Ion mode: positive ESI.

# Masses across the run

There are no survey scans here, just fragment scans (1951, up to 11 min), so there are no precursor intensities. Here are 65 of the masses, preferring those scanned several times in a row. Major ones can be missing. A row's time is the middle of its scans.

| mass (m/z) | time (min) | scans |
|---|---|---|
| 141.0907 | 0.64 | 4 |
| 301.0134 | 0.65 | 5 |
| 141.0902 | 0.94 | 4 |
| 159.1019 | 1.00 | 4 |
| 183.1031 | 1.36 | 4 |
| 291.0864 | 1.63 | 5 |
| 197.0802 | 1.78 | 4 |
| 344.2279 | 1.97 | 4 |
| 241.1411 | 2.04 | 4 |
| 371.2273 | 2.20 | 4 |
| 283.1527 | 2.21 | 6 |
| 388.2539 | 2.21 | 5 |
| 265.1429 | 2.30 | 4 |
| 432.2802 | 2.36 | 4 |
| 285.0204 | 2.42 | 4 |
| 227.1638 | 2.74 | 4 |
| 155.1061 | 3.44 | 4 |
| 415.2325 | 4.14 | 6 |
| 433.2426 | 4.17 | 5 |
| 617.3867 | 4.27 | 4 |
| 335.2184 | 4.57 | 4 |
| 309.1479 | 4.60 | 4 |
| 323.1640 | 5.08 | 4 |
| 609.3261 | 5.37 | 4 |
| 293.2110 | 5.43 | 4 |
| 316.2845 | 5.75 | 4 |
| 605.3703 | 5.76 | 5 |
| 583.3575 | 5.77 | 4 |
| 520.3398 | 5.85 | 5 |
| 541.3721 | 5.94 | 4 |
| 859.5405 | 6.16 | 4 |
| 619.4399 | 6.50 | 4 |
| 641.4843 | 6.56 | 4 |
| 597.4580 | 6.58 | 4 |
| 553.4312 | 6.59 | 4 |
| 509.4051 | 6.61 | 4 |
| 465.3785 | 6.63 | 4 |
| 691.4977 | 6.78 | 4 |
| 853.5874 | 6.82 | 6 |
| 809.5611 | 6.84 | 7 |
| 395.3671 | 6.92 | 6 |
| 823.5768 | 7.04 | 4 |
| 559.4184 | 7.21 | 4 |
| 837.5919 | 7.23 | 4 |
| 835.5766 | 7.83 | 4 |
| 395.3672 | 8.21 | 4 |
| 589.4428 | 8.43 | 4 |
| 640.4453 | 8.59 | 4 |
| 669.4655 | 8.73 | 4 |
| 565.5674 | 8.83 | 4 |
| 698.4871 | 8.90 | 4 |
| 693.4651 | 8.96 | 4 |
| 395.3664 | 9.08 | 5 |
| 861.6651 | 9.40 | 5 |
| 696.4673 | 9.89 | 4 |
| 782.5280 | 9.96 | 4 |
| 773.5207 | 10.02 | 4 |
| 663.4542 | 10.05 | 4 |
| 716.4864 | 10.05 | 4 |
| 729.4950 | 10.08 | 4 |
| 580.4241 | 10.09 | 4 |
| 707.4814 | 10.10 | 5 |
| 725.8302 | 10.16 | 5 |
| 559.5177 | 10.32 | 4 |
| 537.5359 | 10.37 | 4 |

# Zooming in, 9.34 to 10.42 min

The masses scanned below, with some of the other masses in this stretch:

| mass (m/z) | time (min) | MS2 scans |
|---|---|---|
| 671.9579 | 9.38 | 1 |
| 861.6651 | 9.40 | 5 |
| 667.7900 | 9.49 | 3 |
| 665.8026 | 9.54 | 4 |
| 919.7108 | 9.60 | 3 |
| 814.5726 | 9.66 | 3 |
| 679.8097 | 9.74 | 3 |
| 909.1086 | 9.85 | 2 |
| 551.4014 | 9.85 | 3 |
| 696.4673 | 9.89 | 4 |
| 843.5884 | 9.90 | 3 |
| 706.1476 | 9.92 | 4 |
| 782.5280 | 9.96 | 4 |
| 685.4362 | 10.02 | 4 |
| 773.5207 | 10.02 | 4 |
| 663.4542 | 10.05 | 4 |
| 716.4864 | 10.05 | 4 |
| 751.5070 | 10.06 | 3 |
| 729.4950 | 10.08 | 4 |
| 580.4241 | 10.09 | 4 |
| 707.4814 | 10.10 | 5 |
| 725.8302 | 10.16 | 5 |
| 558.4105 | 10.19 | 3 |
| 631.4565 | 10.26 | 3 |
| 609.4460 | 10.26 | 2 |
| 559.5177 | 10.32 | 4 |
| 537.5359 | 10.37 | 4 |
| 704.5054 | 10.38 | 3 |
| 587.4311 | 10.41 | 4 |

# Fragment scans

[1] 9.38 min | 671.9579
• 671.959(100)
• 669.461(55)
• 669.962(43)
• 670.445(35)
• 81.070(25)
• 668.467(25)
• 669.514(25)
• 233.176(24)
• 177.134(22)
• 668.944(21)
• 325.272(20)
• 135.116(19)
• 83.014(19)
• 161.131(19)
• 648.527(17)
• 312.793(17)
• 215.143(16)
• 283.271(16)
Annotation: Fragments with one fitting formula: 135.116 C10H15+, 81.070 C6H9+.

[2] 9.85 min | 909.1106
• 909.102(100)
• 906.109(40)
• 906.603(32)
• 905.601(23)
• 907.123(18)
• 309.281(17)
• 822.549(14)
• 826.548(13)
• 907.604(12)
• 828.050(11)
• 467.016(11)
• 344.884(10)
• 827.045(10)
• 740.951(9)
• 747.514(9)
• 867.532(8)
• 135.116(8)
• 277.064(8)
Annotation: Fragments with one fitting formula: 135.116 C10H15+.

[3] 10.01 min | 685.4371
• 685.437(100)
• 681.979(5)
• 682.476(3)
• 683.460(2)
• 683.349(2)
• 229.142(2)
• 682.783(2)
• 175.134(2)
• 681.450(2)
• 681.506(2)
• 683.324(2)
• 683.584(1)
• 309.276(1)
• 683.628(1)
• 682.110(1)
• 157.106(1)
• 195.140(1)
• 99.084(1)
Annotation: Ion formula C42H63NaO4P+; adduct and structure open. This ion alone may not settle the call.

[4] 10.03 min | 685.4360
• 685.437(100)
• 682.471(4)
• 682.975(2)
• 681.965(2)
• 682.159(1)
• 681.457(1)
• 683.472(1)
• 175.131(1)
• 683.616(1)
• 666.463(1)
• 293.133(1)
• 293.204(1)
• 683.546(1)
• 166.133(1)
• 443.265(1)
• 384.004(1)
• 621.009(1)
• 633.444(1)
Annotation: Ion formula C42H63NaO4P+; adduct and structure open. This ion alone may not settle the call.

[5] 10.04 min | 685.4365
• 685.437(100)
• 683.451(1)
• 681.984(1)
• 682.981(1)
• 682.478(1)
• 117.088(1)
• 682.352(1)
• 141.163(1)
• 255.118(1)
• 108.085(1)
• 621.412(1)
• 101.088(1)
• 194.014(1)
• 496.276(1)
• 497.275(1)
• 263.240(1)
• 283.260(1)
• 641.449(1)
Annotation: Ion formula C42H63NaO4P+; adduct and structure open. This ion alone may not settle the call.

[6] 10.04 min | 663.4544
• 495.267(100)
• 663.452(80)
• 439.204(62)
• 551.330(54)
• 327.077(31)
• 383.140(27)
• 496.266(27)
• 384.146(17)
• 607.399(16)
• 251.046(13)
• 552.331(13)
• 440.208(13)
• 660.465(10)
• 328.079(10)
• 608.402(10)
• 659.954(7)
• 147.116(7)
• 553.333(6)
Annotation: Likely Tris(2,4-di-tert-butylphenyl)phosphate, CC(C)(C)c1ccc(OP(=O)(Oc2ccc(C(C)(C)C)cc2C(C)(C)C)Oc2ccc(C(C)(C)C)cc2C(C)(C)C)c(C(C)(C)C)c1 (C42H63O4P, [M+H]+).

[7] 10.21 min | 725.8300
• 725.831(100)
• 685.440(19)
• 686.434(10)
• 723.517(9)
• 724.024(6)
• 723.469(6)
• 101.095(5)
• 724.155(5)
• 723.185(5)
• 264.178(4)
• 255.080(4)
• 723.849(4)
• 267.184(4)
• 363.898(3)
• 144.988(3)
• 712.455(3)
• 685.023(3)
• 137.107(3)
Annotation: Fragments with one fitting formula: 137.107 C8H13N2+.

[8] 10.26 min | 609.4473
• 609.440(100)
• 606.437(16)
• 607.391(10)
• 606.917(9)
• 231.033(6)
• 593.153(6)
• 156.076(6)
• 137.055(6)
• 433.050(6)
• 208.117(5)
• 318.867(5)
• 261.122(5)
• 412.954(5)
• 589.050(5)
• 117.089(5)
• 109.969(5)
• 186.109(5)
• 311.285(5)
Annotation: Fragments with one fitting formula: 156.076 C6H10N3O2+.

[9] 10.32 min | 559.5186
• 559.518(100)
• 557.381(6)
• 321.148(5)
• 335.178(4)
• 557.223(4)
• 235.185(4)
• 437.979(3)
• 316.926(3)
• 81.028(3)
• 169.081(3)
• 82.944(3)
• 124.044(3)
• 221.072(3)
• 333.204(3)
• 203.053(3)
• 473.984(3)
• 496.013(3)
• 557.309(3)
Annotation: Ion formula probably C34H68N2NaO2+. This ion alone may not settle the call.

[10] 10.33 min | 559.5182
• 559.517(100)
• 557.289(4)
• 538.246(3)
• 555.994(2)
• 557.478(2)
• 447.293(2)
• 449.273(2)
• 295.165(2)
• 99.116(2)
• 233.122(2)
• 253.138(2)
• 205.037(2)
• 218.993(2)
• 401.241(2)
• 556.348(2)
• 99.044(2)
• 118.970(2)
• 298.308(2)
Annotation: Ion formula probably C34H68N2NaO2+. This ion alone may not settle the call.

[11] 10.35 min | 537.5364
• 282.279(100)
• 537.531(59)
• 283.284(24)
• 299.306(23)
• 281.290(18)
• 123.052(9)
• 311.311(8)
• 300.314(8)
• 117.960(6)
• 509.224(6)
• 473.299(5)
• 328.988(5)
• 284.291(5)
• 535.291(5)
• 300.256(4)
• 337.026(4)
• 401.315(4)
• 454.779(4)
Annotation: Likely formula C34H68N2O2 ([M+H]+, ion C34H69N2O2+). This scan alone may not settle the call. Estimated probability 0.84.
Chance of each structure for C34H68N2O2 [M+H]+: N-[2-(hexadecanoylamino)ethyl]hexadecanamide, CCCCCCCCCCCCCCCC(=O)NCCNC(=O)CCCCCCCCCCCCCCC (0.31); 2-hexyl-N-[2-(2-hexyldecanoylamino)ethyl]decanamide, CCCCCCCCC(CCCCCC)C(=O)NCCNC(=O)C(CCCCCC)CCCCCCCC (0.04); something else (0.65)
Peaks: 537.531 C34H69N2O2+ (precursor); 282.279 C18H36NO+

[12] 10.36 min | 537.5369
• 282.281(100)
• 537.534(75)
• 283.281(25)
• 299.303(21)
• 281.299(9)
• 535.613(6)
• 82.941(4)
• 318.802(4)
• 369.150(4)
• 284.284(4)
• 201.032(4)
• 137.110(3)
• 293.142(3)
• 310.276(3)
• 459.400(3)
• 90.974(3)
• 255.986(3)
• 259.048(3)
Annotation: Ion formula C34H69N2O2+; adduct and structure open. This scan alone may not settle the call.

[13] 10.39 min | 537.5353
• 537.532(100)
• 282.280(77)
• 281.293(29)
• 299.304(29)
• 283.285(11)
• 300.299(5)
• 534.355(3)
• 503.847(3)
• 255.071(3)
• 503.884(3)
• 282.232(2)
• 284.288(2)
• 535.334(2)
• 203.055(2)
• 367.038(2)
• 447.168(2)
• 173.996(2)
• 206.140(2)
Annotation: Ion formula probably C34H69N2O2+.

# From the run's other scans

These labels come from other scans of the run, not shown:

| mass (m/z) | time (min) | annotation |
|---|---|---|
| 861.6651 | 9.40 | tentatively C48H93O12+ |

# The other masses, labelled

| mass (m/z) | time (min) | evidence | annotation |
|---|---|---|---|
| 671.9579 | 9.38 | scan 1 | no label |
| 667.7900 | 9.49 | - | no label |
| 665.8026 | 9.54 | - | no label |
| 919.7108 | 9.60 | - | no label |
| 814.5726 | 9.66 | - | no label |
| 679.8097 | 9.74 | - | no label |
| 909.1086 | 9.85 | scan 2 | no label |
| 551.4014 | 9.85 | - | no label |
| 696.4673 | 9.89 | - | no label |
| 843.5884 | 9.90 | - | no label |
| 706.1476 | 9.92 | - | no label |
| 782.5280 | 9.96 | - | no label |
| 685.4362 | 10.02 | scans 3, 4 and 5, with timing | probably [M+Na]+ of the molecule that gives 663.4542 (likely Tris(2,4-di-tert-butylphenyl)phosphate), usually a lab contaminant |
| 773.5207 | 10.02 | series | likely a PEG-type polymer or detergent, one of a series 44.026 Da apart in neutral mass |
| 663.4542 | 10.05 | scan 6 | likely Tris(2,4-di-tert-butylphenyl)phosphate, C42H63O4P [M+H]+, usually a lab contaminant |
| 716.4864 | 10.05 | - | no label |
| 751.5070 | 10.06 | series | likely a PEG-type polymer or detergent, one of a series 44.026 Da apart in neutral mass |
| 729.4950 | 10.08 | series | likely a PEG-type polymer or detergent, one of a series 44.026 Da apart in neutral mass |
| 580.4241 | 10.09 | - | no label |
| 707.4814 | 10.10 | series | likely a PEG-type polymer or detergent, one of a series 44.026 Da apart in neutral mass |
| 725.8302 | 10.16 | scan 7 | no label |
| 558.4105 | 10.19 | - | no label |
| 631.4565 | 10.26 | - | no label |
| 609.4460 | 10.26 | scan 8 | no label |
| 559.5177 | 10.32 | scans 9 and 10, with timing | probably [M+Na]+ of the molecule that gives 537.5359 (C34H68N2O2) |
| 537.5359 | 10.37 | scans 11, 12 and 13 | probably C34H68N2O2 [M+H]+ |
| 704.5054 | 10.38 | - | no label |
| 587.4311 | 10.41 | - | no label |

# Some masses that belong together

- At 10.05 min, 2 masses probably come from one molecule, likely Tris(2,4-di-tert-butylphenyl)phosphate (C42H63O4P), usually a lab contaminant: 663.4542 [M+H]+ and 685.4362 [M+Na]+.
- At 10.37 min, 2 masses probably come from one molecule, C34H68N2O2: 537.5359 [M+H]+ and 559.5177 [M+Na]+.